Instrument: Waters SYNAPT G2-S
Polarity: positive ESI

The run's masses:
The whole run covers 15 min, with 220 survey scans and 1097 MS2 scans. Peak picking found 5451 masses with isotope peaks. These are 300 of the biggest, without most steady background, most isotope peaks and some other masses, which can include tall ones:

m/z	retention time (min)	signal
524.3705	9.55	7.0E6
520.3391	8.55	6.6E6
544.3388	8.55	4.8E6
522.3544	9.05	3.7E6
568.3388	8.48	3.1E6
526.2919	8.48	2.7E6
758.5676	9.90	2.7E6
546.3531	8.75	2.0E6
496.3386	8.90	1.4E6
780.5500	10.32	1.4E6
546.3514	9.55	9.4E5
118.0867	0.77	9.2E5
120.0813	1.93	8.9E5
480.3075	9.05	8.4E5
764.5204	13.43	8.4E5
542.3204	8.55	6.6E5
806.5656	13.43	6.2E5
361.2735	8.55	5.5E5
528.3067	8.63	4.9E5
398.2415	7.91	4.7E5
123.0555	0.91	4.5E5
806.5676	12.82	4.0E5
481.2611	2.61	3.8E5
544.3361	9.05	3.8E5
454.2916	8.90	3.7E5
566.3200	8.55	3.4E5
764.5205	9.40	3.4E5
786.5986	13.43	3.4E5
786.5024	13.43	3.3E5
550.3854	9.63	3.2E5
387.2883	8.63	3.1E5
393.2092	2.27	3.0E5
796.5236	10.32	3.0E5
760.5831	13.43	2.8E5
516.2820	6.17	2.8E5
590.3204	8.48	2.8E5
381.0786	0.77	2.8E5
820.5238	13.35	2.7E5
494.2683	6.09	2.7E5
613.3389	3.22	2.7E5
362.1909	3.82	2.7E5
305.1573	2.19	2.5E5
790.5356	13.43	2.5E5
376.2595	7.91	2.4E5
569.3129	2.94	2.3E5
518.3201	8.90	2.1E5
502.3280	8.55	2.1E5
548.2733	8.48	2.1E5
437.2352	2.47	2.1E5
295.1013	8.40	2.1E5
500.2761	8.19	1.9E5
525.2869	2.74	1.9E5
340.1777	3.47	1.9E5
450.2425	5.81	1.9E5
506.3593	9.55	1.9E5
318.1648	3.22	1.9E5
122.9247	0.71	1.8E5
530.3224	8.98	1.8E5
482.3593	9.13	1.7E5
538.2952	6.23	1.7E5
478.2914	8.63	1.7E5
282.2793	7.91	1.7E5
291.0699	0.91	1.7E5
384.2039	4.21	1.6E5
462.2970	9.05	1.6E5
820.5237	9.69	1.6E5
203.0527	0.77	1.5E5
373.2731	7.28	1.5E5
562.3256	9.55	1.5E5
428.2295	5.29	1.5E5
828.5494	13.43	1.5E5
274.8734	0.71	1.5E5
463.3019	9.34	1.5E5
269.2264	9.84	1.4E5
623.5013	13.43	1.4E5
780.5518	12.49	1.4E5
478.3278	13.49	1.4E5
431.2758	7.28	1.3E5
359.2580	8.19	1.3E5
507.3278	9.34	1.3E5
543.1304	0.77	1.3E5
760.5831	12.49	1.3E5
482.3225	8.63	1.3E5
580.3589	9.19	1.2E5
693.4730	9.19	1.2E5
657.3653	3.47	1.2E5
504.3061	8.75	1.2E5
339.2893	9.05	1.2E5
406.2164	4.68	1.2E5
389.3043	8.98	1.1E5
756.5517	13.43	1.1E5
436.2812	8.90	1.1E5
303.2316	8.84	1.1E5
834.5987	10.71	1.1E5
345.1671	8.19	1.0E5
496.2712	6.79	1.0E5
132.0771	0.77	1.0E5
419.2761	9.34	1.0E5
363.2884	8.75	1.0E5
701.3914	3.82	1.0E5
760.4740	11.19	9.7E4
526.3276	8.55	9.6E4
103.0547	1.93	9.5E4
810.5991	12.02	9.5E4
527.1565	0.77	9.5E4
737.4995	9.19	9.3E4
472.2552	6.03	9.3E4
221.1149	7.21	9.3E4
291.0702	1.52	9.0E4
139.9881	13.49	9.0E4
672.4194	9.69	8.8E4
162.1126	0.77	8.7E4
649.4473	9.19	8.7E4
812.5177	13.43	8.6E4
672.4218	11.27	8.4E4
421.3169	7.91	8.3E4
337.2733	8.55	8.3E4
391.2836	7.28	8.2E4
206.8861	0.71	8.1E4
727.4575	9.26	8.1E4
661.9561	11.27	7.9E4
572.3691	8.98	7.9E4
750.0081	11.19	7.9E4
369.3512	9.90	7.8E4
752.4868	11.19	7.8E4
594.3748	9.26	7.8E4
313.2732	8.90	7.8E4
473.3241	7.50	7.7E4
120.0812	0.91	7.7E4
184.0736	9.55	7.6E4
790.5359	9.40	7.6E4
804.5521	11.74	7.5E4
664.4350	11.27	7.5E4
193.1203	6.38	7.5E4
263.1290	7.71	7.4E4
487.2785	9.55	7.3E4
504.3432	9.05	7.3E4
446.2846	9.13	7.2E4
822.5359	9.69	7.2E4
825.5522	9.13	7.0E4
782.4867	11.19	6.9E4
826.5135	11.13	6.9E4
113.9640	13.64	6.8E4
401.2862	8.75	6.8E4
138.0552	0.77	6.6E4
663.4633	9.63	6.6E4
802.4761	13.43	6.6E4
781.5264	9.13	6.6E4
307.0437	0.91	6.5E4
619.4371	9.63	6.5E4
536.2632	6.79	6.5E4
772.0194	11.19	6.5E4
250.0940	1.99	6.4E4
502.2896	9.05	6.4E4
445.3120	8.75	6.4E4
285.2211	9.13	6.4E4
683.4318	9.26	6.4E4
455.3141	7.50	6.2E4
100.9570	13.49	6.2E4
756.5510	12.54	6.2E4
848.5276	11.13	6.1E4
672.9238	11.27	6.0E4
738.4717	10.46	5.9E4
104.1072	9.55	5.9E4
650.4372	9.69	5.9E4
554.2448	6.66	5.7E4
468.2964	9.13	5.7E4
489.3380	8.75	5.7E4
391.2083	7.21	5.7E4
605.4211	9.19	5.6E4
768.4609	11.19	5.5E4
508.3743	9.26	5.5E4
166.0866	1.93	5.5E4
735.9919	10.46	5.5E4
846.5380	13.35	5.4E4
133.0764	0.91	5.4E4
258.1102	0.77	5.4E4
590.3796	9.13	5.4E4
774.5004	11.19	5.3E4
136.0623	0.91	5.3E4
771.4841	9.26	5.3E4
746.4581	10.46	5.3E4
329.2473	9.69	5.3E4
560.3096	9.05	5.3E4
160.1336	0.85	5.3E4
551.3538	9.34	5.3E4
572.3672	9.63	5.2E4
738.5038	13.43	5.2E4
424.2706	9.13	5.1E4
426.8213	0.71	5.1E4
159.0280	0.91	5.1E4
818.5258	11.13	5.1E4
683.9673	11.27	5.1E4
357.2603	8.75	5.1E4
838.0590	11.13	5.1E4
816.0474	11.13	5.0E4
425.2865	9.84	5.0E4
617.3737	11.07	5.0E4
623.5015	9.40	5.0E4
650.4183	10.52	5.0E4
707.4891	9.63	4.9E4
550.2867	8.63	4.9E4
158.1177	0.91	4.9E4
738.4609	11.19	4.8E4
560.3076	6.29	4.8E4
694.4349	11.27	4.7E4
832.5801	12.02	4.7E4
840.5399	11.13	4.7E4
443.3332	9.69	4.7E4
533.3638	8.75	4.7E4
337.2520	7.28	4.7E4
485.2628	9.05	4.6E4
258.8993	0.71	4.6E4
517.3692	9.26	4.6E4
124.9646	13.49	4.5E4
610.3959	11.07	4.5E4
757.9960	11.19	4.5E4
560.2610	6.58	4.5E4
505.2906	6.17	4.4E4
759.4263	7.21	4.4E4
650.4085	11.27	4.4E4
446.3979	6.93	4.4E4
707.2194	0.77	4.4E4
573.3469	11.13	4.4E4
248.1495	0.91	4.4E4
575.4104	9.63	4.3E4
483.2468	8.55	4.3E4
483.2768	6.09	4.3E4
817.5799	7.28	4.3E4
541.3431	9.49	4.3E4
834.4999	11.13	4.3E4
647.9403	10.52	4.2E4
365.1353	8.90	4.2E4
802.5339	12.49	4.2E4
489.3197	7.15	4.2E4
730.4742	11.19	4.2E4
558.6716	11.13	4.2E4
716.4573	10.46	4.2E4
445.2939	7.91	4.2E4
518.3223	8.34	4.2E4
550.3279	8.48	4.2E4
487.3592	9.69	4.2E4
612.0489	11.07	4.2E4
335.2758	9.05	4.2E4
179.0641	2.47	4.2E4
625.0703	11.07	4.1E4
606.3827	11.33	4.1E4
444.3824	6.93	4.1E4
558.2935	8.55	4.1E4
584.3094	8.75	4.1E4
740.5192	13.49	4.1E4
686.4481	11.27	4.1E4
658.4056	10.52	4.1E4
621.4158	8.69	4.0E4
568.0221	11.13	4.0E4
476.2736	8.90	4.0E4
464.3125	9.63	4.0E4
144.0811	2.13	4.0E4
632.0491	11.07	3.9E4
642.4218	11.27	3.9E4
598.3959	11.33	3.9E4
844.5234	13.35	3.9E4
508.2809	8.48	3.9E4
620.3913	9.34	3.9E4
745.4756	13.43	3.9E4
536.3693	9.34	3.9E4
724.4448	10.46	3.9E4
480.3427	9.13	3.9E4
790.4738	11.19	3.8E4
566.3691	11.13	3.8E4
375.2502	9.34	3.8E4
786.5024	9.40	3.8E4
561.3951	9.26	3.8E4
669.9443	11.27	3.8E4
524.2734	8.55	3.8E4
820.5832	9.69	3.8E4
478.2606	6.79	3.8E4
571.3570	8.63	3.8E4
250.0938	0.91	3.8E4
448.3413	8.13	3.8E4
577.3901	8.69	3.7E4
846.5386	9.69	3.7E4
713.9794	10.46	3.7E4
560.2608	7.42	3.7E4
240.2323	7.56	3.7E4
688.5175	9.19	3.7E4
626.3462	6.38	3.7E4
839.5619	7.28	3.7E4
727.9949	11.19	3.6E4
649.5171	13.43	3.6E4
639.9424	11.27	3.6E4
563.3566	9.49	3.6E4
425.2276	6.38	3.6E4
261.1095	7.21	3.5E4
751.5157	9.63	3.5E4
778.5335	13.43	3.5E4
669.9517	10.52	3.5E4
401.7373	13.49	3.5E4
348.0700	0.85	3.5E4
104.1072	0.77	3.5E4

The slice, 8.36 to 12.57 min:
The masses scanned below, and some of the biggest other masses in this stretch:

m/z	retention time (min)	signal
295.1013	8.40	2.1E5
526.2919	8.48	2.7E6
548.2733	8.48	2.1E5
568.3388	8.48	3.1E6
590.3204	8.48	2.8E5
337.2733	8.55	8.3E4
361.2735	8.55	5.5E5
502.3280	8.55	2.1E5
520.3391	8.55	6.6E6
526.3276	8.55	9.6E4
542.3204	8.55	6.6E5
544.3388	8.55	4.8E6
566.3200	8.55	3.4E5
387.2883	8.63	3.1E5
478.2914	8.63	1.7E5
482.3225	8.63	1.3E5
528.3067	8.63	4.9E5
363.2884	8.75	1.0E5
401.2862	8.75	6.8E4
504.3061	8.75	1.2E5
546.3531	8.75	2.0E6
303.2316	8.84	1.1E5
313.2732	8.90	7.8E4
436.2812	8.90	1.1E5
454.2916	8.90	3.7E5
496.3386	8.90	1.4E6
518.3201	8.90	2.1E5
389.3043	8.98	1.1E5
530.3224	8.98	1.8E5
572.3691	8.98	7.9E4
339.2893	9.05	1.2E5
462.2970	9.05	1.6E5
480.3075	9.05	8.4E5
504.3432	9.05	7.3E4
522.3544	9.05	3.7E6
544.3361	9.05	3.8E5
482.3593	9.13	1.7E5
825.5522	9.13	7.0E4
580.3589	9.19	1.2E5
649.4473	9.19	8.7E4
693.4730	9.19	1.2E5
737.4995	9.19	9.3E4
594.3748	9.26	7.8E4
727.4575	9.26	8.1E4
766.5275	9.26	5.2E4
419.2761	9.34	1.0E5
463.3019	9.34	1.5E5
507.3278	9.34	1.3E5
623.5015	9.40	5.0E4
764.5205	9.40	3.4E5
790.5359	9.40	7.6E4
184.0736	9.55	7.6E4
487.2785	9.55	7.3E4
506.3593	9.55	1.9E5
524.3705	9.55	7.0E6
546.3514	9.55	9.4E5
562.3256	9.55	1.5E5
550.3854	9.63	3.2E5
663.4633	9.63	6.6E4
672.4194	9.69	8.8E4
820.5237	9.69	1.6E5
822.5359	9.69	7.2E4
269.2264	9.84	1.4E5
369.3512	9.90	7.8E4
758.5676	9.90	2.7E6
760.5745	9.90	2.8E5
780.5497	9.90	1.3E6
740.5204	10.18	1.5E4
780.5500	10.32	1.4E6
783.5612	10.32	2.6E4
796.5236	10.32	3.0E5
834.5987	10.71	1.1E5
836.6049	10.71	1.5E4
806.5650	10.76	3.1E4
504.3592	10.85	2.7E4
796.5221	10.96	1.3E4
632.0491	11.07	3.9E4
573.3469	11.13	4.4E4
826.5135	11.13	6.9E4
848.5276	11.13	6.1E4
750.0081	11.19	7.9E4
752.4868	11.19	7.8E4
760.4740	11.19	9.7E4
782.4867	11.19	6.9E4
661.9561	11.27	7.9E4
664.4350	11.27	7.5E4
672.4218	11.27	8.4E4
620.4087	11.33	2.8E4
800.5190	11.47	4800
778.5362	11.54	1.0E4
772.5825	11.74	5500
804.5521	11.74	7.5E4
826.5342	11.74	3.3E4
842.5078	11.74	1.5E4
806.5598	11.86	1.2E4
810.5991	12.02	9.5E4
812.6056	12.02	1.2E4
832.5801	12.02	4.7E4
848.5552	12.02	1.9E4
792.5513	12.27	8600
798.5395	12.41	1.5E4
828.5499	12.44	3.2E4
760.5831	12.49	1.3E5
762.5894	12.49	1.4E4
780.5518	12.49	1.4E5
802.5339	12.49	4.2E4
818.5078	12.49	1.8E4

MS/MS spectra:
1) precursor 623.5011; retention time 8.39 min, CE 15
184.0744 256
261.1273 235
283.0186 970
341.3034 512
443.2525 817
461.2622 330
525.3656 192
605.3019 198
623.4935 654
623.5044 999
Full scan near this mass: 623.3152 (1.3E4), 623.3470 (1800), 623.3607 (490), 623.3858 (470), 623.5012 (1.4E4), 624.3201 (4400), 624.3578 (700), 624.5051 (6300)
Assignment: No annotation. The spectrum may be mixed.

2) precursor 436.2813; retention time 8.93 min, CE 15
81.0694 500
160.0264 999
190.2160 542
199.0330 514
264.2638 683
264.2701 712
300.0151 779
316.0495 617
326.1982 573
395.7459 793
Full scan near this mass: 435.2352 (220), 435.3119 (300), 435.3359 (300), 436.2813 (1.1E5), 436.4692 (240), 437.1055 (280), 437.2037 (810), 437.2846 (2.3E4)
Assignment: Ion formula C21H43NO6P+; adduct and structure open. Another ion of the same compound would help confirm this.

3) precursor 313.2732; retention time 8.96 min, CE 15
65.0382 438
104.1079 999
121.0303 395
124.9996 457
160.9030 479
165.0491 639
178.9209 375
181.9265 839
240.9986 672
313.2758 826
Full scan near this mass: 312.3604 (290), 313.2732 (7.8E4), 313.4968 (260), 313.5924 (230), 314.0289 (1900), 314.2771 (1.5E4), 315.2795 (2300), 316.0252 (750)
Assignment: No confident match or formula.

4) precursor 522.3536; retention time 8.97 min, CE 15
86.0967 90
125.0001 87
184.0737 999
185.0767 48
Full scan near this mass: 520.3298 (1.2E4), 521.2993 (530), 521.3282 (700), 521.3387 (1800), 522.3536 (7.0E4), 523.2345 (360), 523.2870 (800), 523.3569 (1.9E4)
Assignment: Ion formula C26H53NO7P+; adduct and structure open. Estimated probability 1.00.
Fragment ions: m/z 184.0737 C5H15NO4P+ | m/z 125.0001 C2H6O4P+ | m/z 86.0967 C5H12N+

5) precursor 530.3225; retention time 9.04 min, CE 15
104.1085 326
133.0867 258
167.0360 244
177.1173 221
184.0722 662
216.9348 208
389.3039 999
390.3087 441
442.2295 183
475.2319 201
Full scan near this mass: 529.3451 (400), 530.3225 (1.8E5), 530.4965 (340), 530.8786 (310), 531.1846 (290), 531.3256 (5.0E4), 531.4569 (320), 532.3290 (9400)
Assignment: The ion is best explained as C27H49NO7P+.
Fragment ions: m/z 389.3039 C25H41O3+

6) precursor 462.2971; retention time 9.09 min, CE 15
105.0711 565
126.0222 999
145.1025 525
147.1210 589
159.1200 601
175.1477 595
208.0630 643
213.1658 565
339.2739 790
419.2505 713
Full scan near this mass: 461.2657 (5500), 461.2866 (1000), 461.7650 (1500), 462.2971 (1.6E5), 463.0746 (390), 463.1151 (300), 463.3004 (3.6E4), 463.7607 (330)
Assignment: Ion formula C23H45NO6P+; adduct and structure open. Another ion of the same compound would help confirm this.

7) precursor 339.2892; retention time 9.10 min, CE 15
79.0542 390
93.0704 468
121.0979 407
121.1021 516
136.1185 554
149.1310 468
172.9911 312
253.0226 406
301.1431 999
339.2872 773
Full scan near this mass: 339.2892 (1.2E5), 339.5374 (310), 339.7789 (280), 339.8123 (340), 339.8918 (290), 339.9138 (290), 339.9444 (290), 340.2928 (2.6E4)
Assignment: No confident match or formula.

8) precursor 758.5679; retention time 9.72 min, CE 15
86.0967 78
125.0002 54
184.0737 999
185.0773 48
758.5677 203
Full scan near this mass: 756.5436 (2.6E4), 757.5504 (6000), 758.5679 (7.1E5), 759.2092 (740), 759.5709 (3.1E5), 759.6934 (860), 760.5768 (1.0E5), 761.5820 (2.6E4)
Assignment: Lipid PC 34:2 (C42H80NO8P, [M+H]+); chains and positions are not fixed. Estimated probability 0.99.
Fragment ions: m/z 758.5677 C42H81NO8P+ (precursor) | m/z 184.0737 C5H15NO4P+ | m/z 125.0002 C2H6O4P+ | m/z 86.0967 C5H12N+

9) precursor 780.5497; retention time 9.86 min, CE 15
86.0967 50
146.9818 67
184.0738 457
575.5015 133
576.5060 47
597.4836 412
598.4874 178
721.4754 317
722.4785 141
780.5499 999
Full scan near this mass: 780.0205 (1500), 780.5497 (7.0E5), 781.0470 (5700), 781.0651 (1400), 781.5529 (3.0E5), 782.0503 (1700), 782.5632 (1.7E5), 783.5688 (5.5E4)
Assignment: Comes out with scan 8, and together they fit one molecule, C42H80NO8P, as [M+H]+ there and [M+Na]+ here. The ion is then C42H80NNaO8P+.
Fragment ions: m/z 780.5499 C42H80NNaO8P+ (precursor) | m/z 721.4754 C39H71NaO8P+ | m/z 146.9818 C2H5NaO4P+ | m/z 86.0967 C5H12N+

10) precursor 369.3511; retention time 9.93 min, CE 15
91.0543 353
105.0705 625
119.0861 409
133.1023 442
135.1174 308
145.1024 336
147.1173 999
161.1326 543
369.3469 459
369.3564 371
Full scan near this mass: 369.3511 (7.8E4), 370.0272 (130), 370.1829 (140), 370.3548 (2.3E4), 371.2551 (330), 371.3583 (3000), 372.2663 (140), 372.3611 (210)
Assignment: Ion formula C27H45+; adduct and structure open. Estimated probability 1.00.
Fragment ions: m/z 369.3564 C27H45+ (precursor) | m/z 161.1326 C12H17+ | m/z 147.1173 C11H15+ | m/z 145.1024 C11H13+ | m/z 135.1174 C10H15+ | m/z 133.1023 C10H13+ | m/z 119.0861 C9H11+ | m/z 105.0705 C8H9+ | m/z 91.0543 C7H7+

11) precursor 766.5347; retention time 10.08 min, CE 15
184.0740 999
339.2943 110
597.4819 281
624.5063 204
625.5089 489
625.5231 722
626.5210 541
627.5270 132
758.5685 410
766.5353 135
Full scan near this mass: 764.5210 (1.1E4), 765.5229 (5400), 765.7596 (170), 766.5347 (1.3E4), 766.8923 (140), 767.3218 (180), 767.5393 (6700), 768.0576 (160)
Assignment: Tentative composition C43H77NO8P+. Estimated probability 0.87. Likely class: Glycerophospholipids.
Fragment ions: m/z 766.5353 C43H77NO8P+ (precursor) | m/z 625.5231 C41H69O4+ | m/z 339.2943 C24H37N+• | m/z 184.0740 C5H15NO4P+

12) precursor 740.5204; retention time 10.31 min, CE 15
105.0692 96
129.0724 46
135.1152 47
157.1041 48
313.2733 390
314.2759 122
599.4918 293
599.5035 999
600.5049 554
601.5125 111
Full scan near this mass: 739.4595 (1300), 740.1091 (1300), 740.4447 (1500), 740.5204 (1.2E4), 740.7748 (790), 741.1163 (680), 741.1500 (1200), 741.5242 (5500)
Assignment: Fragments are those of a phosphatidylethanolamine. Mass fits PE 36:4, C41H74NO8P, as [M+H]+.
Fragment ions: m/z 599.5035 C39H67O4+ | m/z 313.2733 C19H37O3+ | m/z 105.0692 C8H9+

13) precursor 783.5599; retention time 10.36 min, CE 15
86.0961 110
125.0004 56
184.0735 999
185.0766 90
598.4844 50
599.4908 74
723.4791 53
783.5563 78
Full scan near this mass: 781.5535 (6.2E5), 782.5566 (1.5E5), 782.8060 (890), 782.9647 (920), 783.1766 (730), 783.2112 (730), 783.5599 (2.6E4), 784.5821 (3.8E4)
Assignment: Tentatively the lipid PE 38:5 (C43H76NO8P, [M+NH4]+). Another ion of the same compound would help confirm this. Estimated probability 0.52.
Fragment ions: m/z 184.0735 C5H15NO4P+ | m/z 125.0004 C2H6O4P+ | m/z 86.0961 C5H12N+

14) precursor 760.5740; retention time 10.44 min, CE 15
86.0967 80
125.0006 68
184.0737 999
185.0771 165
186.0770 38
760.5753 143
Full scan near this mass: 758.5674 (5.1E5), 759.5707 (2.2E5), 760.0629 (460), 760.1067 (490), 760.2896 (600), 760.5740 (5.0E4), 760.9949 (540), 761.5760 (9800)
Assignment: Tentatively the lipid PC 34:2 (C42H80NO8P, [M+H]+). What was isolated is the M+2 isotope of that ion. Estimated probability 0.50.

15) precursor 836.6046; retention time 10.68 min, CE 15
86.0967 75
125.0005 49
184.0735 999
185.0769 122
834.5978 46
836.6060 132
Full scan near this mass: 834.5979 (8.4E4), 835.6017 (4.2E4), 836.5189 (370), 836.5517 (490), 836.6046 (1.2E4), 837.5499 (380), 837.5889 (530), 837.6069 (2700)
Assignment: Likely the lipid PC 40:6 (C48H84NO8P, [M+H]+). What was isolated is the M+2 isotope of that ion. Estimated probability 0.86.

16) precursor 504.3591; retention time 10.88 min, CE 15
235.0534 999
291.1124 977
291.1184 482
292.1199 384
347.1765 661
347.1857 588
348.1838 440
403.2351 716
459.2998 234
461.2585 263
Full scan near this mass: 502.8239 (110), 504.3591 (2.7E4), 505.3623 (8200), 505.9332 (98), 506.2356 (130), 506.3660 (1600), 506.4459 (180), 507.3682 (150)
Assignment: No annotation.

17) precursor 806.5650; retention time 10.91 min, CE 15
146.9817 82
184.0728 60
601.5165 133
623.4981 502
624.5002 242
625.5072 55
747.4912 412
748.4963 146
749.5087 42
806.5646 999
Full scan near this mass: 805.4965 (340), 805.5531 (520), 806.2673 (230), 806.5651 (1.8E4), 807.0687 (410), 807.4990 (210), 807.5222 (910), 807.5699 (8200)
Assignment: Tentative composition C44H82NNaO8P+. Estimated probability 0.74.
Fragment ions: m/z 806.5646 C44H82NNaO8P+ (precursor) | m/z 749.5087 C41H75NaO8P+ | m/z 747.4912 C41H73NaO8P+ | m/z 146.9817 C2H5NaO4P+

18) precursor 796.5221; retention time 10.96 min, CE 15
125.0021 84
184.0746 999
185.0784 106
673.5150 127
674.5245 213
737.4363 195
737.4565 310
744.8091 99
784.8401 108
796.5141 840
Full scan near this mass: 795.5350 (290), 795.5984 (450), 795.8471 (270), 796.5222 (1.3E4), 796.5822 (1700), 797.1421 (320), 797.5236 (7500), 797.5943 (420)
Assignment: Mass differences fit C3H9N to 737.4565.

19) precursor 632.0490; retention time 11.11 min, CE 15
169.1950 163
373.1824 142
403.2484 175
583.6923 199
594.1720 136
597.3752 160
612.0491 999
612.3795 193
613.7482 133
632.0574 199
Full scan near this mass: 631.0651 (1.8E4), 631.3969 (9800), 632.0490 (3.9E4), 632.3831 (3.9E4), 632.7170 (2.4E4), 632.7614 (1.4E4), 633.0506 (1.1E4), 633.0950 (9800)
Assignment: Mass differences fit HF to 612.0491. The spectrum may be mixed.

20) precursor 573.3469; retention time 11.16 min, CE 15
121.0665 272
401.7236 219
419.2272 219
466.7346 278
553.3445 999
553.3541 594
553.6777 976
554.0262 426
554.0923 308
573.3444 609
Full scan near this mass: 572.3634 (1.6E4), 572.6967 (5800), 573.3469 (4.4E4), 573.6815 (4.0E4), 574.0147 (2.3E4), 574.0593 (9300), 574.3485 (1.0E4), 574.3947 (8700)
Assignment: Mass differences fit HF to 553.3445. The spectrum may be mixed.

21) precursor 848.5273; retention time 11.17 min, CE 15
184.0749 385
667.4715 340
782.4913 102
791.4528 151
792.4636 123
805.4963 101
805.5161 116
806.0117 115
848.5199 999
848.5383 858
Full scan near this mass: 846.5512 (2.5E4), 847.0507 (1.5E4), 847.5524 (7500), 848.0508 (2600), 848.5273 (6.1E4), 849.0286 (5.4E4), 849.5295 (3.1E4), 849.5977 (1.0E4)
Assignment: Unassigned. The spectrum may be mixed.

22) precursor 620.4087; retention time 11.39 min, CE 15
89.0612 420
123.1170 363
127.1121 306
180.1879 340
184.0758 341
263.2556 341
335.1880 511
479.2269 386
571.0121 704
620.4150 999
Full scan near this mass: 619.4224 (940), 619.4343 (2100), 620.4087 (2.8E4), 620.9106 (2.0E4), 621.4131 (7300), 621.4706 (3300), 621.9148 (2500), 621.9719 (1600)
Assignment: Unknown.

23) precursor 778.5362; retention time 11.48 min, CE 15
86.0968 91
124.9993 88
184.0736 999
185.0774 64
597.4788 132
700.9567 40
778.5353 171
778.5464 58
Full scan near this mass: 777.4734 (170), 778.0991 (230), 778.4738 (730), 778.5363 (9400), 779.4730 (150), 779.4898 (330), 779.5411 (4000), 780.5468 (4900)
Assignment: PC 36:6, C44H76NO8P, [M+H]+; phosphatidylcholine by its class-specific fragments.
Fragment ions: m/z 778.5464 C44H77NO8P+ (precursor) | m/z 778.5353 C44H77NO8P+ (precursor) | m/z 184.0736 C5H15NO4P+ | m/z 124.9993 C2H6O4P+ | m/z 86.0968 C5H12N+

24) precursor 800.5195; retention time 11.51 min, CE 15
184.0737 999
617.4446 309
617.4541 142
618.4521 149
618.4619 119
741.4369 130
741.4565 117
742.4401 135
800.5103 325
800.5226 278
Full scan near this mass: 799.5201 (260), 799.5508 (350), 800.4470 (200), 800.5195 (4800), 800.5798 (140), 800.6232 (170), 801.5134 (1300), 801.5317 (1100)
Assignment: Elutes with scan 23, and together they fit one molecule, C44H76NO8P, as [M+H]+ there and [M+Na]+ here. The ion is then C44H76NNaO8P+.
Fragment ions: m/z 800.5226 C44H76NNaO8P+ (precursor) | m/z 742.4401 C40H66NNaO8P+ | m/z 618.4619 C35H66NNaO4P+

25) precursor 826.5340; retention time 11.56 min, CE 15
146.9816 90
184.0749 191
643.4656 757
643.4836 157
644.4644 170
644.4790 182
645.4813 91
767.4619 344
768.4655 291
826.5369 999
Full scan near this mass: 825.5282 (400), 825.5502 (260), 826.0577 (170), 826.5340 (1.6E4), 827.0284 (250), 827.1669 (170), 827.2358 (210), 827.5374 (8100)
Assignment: Likely the lipid PC 38:7 (C46H78NO8P, [M+Na]+). Estimated probability 0.76.
Fragment ions: m/z 826.5369 C46H78NNaO8P+ (precursor) | m/z 767.4619 C43H69NaO8P+ | m/z 146.9816 C2H5NaO4P+

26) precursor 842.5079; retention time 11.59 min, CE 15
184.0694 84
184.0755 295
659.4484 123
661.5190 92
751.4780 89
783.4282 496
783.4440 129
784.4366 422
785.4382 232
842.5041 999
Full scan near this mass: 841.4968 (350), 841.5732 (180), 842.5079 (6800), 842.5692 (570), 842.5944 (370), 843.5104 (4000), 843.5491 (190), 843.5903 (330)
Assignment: Comes out with scan 25, and together they fit one molecule, C46H78NO8P, as [M+Na]+ there and [M+K]+ here. From this scan alone: Unknown.

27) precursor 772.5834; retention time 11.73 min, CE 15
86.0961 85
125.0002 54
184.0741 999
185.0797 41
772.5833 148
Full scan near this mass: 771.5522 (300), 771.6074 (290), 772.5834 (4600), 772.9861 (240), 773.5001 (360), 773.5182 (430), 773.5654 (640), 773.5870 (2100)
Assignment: Ion formula C43H83NO8P+; adduct and structure open. Estimated probability 1.00. Likely class: Glycerophospholipids.
Fragment ions: m/z 772.5833 C43H83NO8P+ (precursor) | m/z 184.0741 C5H15NO4P+ | m/z 125.0002 C2H6O4P+ | m/z 86.0961 C5H12N+

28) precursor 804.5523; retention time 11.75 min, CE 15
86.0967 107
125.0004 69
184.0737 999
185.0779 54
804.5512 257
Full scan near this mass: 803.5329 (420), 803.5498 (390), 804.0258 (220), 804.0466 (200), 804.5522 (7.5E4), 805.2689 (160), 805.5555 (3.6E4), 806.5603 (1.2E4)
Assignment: Comes out with scan 25, and together they fit one molecule, C46H78NO8P, as [M+Na]+ there and [M+H]+ here. So this ion is probably C46H79NO8P+.
Fragment ions: m/z 804.5512 C46H79NO8P+ (precursor) | m/z 184.0737 C5H15NO4P+ | m/z 125.0004 C2H6O4P+ | m/z 86.0967 C5H12N+

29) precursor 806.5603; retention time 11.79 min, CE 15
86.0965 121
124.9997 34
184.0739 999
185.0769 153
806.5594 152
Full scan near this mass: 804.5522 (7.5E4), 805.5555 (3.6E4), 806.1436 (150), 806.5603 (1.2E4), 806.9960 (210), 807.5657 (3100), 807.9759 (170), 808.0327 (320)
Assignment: Likely the lipid PC 38:7 (C46H78NO8P, [M+H]+). What was isolated is the M+2 isotope of that ion. Estimated probability 0.83.

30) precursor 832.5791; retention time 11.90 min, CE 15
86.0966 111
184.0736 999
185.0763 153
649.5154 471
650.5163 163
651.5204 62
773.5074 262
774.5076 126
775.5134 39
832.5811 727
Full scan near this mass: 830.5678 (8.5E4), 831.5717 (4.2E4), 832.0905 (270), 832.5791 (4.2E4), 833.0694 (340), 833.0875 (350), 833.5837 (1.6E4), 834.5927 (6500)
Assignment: Tentative composition C46H84NNaO8P+. Estimated probability 0.61.
Fragment ions: m/z 832.5811 C46H84NNaO8P+ (precursor) | m/z 774.5076 C42H74NNaO8P+ | m/z 773.5074 C43H75NaO8P+ | m/z 86.0966 C5H12N+

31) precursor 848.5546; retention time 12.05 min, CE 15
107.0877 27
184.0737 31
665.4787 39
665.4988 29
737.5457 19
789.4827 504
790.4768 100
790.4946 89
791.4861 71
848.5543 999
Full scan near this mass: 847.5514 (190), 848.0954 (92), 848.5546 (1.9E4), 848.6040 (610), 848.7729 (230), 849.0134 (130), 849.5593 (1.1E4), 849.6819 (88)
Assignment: Comes out with scan 30, and together they fit one molecule, C46H84NO8P, as [M+Na]+ there and [M+K]+ here. Likely the lipid PC 38:4 (C46H84NO8P, [M+K]+). Another ion of the same compound would help confirm this. Estimated probability 0.88.
Fragment ions: m/z 848.5543 C46H84KNO8P+ (precursor) | m/z 791.4861 C42H75KNO8P+• | m/z 790.4946 C43H76KO8P+• | m/z 790.4768 C42H74KNO8P+ | m/z 789.4827 C43H75KO8P+

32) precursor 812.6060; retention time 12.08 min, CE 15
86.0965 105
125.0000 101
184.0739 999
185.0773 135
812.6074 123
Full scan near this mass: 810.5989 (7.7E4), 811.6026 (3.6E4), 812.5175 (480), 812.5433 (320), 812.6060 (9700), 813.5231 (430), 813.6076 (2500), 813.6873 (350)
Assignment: Likely the lipid PC 38:4 (C46H84NO8P, [M+H]+). What was isolated is the M+2 isotope of that ion. Estimated probability 0.81.

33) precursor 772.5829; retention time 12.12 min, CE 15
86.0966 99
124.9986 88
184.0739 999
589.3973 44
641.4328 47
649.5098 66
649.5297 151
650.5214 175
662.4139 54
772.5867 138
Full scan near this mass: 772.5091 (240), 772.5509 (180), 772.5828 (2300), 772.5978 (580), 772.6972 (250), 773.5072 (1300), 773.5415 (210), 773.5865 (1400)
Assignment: C43H83NO8P+; most likely C43H82NO8P as [M+H]+. No structure assigned. Estimated probability 0.97. The spectrum may be mixed.
Fragment ions: m/z 772.5867 C43H83NO8P+ (precursor) | m/z 184.0739 C5H15NO4P+ | m/z 86.0966 C5H12N+

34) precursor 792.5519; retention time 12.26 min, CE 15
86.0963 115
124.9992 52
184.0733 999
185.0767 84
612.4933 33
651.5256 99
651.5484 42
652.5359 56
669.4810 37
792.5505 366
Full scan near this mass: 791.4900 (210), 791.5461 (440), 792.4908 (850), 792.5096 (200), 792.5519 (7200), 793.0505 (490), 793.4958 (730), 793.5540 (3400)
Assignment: Ion formula C45H79NO8P+; adduct and structure open. This scan alone may not settle the call. Estimated probability 0.93.
Fragment ions: m/z 792.5505 C45H79NO8P+ (precursor) | m/z 651.5484 C40H76O4P+ | m/z 184.0733 C5H15NO4P+ | m/z 124.9992 C2H6O4P+ | m/z 86.0963 C5H12N+

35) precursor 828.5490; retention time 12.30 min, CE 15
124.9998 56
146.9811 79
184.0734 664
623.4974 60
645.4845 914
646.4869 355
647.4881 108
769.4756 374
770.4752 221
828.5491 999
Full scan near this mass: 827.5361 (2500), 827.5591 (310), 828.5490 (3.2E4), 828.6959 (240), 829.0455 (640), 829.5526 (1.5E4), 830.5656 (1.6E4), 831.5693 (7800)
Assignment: Tentatively the lipid PC 38:6 (C46H80NO8P, [M+Na]+). Estimated probability 0.66.
Fragment ions: m/z 828.5491 C46H80NNaO8P+ (precursor) | m/z 770.4752 C42H70NNaO8P+ | m/z 769.4756 C43H71NaO8P+

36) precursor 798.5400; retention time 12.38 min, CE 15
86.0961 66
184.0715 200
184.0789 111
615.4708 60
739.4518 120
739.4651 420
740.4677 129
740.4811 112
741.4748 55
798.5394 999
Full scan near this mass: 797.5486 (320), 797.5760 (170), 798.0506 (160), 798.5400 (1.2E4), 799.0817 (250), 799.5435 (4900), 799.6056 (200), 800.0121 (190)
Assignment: Likely the lipid PC 34:1 (C42H82NO8P, [M+K]+). Another ion of the same compound would help confirm this. Estimated probability 0.85.
Fragment ions: m/z 798.5394 C42H82KNO8P+ (precursor) | m/z 739.4651 C39H73KO8P+ | m/z 86.0961 C5H12N+

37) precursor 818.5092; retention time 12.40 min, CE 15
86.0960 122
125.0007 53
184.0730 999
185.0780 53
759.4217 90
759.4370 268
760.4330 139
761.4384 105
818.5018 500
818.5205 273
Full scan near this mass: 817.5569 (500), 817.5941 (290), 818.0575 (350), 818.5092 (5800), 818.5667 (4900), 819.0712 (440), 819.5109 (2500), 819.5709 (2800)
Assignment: Unassigned. The spectrum may be mixed.

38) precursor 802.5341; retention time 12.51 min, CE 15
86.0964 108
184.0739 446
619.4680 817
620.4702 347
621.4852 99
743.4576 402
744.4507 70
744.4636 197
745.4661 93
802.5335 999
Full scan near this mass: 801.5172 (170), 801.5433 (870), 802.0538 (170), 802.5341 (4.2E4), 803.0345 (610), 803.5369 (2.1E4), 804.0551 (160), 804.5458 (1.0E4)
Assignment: Ion formula C44H78NNaO8P+; adduct and structure open. Estimated probability 0.94.
Fragment ions: m/z 802.5335 C44H78NNaO8P+ (precursor) | m/z 86.0964 C5H12N+

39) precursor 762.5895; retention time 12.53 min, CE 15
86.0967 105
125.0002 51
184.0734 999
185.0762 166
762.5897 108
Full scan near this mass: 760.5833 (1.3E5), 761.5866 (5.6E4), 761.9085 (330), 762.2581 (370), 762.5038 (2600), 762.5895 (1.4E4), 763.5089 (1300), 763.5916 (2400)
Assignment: Likely the lipid PC 34:1 (C42H82NO8P, [M+H]+). What was isolated is the M+2 isotope of that ion. Estimated probability 0.87.

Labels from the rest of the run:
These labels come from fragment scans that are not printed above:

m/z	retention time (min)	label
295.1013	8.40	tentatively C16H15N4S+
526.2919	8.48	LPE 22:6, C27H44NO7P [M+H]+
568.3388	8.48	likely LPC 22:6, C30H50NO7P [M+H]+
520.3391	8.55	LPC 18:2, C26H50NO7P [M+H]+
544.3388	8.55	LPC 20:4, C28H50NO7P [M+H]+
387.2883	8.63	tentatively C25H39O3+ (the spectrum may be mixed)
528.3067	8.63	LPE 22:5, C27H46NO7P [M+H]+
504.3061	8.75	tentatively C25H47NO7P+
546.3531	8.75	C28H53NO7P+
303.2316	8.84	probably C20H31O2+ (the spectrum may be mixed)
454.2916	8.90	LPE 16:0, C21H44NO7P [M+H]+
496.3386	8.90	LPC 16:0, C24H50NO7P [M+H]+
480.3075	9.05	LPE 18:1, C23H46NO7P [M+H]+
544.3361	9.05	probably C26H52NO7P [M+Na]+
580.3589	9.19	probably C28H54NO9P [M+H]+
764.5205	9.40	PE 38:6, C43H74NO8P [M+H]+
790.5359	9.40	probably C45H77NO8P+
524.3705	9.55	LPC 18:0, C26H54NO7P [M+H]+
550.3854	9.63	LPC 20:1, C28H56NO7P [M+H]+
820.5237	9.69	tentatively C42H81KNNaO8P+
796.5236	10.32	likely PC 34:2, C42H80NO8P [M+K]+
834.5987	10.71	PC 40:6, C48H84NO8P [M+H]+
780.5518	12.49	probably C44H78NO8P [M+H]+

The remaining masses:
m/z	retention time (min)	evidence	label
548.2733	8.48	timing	probably [M+Na]+ of the molecule that gives 526.2919 (LPE 22:6)
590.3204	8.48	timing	probably [M+Na]+ of the molecule that gives 568.3388 (likely LPC 22:6)
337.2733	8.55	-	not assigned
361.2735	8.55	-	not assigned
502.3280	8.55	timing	probably [M+H-H2O]+ of the molecule that gives 520.3391 (LPC 18:2)
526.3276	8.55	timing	probably [M+H-H2O]+ of the molecule that gives 544.3388 (LPC 20:4)
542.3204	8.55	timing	probably [M+Na]+ of the molecule that gives 520.3391 (LPC 18:2)
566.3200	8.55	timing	probably [M+Na]+ of the molecule that gives 544.3388 (LPC 20:4)
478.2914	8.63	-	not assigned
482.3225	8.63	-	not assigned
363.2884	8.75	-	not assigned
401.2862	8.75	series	likely an ethoxylated polymer, one of a series with steps of C2H4O
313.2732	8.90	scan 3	not assigned
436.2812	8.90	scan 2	probably C21H43NO6P+
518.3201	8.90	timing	probably [M+Na]+ of the molecule that gives 496.3386 (LPC 16:0)
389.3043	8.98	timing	probably an in-source fragment of the molecule that gives 530.3224 (C27H49NO7P+)
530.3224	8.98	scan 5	C27H49NO7P+
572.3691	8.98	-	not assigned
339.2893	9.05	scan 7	not assigned
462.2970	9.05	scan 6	probably C23H45NO6P+
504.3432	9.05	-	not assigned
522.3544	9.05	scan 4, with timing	probably [M+H]+ of the molecule that gives 544.3361 (C26H52NO7P)
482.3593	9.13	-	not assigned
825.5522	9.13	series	likely an ethoxylated polymer, one of a series with steps of C2H4O
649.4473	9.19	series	likely an ethoxylated polymer, one of a series with steps of C2H4O
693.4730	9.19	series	likely an ethoxylated polymer, one of a series with steps of C2H4O
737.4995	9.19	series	likely an ethoxylated polymer, one of a series with steps of C2H4O
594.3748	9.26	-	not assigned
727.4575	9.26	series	likely an ethoxylated polymer, one of a series with steps of C2H4O
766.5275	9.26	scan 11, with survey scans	probably an isotope peak of 764.5205, and not the ion that its scan alone suggests
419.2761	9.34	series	likely an ethoxylated polymer, one of a series with steps of C2H4O
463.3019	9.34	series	likely an ethoxylated polymer, one of a series with steps of C2H4O
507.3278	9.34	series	likely an ethoxylated polymer, one of a series with steps of C2H4O
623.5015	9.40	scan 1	not assigned
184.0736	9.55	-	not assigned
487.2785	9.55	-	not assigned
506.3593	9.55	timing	probably [M+H-H2O]+ of the molecule that gives 524.3705 (LPC 18:0)
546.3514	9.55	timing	probably [M+Na]+ of the molecule that gives 524.3705 (LPC 18:0)
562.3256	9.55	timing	probably [M+K]+ of the molecule that gives 524.3705 (LPC 18:0)
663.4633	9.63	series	likely an ethoxylated polymer, one of a series with steps of C2H4O
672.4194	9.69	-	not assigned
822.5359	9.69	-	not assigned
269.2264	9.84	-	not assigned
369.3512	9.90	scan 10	C27H45+
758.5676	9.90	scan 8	PC 34:2, C42H80NO8P [M+H]+
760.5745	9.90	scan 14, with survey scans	probably an isotope peak of 758.5676
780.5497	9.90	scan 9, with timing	probably [M+Na]+ of the molecule that gives 758.5676 (PC 34:2)
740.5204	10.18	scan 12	PE 36:4, C41H74NO8P [M+H]+
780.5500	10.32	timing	probably [M+Na]+ of the molecule that gives 796.5236 (likely PC 34:2)
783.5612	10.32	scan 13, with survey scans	probably an isotope peak of 780.5500, and not the ion that its scan alone suggests
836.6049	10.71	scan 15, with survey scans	probably an isotope peak of 834.5987
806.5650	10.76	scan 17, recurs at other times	tentatively C44H82NNaO8P+ (perhaps background, or a peak's tail)
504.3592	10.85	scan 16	not assigned
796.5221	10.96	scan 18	not assigned
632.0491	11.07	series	likely an ethoxylated polymer, one of a series with steps of C2H4O
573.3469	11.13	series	likely an ethoxylated polymer, one of a series with steps of C2H4O
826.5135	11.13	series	likely an ethoxylated polymer, one of a series with steps of C2H4O
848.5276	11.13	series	likely an ethoxylated polymer, one of a series with steps of C2H4O
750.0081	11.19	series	likely an ethoxylated polymer, one of a series with steps of C2H4O
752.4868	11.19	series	likely an ethoxylated polymer, one of a series with steps of C2H4O
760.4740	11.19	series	likely an ethoxylated polymer, one of a series with steps of C2H4O
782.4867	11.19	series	likely an ethoxylated polymer, one of a series with steps of C2H4O
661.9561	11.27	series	likely an ethoxylated polymer, one of a series with steps of C2H4O
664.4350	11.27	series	likely an ethoxylated polymer, one of a series with steps of C2H4O
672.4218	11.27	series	likely an ethoxylated polymer, one of a series with steps of C2H4O
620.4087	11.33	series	likely an ethoxylated polymer, one of a series with steps of C2H4O
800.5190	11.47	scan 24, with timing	probably [M+Na]+ of the molecule that gives 778.5362 (PC 36:6)
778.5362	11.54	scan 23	PC 36:6, C44H76NO8P [M+H]+
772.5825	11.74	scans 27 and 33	probably C43H82NO8P [M+H]+ (the spectrum may be mixed)
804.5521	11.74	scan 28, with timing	probably [M+H]+ of the molecule that gives 826.5342 (likely PC 38:7)
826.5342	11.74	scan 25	likely PC 38:7, C46H78NO8P [M+Na]+
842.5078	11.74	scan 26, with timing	probably [M+K]+ of the molecule that gives 826.5342 (likely PC 38:7)
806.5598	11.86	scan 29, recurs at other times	perhaps an isotope peak of C46H79NO8P+ (perhaps background, or a peak's tail)
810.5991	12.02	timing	probably [M+H]+ of the molecule that gives 848.5552 (likely PC 38:4)
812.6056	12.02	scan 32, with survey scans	probably an isotope peak of 810.5991
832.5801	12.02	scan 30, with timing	probably [M+Na]+ of the molecule that gives 848.5552 (likely PC 38:4)
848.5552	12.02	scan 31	likely PC 38:4, C46H84NO8P [M+K]+
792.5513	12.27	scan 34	probably C45H79NO8P+
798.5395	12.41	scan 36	likely PC 34:1, C42H82NO8P [M+K]+
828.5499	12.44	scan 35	tentatively PC 38:6, C46H80NO8P [M+Na]+
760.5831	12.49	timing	probably [M+H]+ of the molecule that gives 798.5395 (likely PC 34:1)
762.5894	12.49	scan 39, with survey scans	probably an isotope peak of 760.5831
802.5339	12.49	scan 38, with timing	probably [M+Na]+ of the molecule that gives 780.5518 (C44H78NO8P)
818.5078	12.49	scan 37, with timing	probably [M+K]+ of the molecule that gives 780.5518 (C44H78NO8P)

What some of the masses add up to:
- At 8.48 min, 2 masses probably come from one molecule, likely LPC 22:6 (C30H50NO7P): 568.3388 [M+H]+ and 590.3204 [M+Na]+.
- At 8.48 min, 2 masses probably come from one molecule, LPE 22:6 (C27H44NO7P): 526.2919 [M+H]+ and 548.2733 [M+Na]+.
- At 8.55 min, 3 masses probably come from one molecule, LPC 18:2 (C26H50NO7P): 520.3391 [M+H]+, 542.3204 [M+Na]+ and 502.3280 [M+H-H2O]+.
- At 8.55 min, 3 masses probably come from one molecule, LPC 20:4 (C28H50NO7P): 544.3388 [M+H]+, 566.3200 [M+Na]+ and 526.3276 [M+H-H2O]+.
- At 8.90 min, 2 masses probably come from one molecule, LPC 16:0 (C24H50NO7P): 496.3386 [M+H]+ and 518.3201 [M+Na]+.
- At 9.05 min, 2 masses probably come from one molecule, C26H52NO7P: 544.3361 [M+Na]+ and 522.3544 [M+H]+.
- At 9.55 min, 4 masses probably come from one molecule, LPC 18:0 (C26H54NO7P): 524.3705 [M+H]+, 546.3514 [M+Na]+, 562.3256 [M+K]+ and 506.3593 [M+H-H2O]+.
- At 9.90 min, 2 masses probably come from one molecule, PC 34:2 (C42H80NO8P): 758.5676 [M+H]+ and 780.5497 [M+Na]+.
- At 10.32 min, 2 masses probably come from one molecule, likely PC 34:2 (C42H80NO8P): 796.5236 [M+K]+ and 780.5500 [M+Na]+.
- At 11.54 min, 2 masses probably come from one molecule, PC 36:6 (C44H76NO8P): 778.5362 [M+H]+ and 800.5190 [M+Na]+.
- At 11.74 min, 3 masses probably come from one molecule, likely PC 38:7 (C46H78NO8P): 826.5342 [M+Na]+, 804.5521 [M+H]+ and 842.5078 [M+K]+.
- At 12.02 min, 3 masses probably come from one molecule, likely PC 38:4 (C46H84NO8P): 848.5552 [M+K]+, 810.5991 [M+H]+ and 832.5801 [M+Na]+.
- At 12.41 min, 2 masses probably come from one molecule, likely PC 34:1 (C42H82NO8P): 798.5395 [M+K]+ and 760.5831 [M+H]+.
- At 12.49 min, 3 masses probably come from one molecule, C44H78NO8P: 780.5518 [M+H]+, 802.5339 [M+Na]+ and 818.5078 [M+K]+.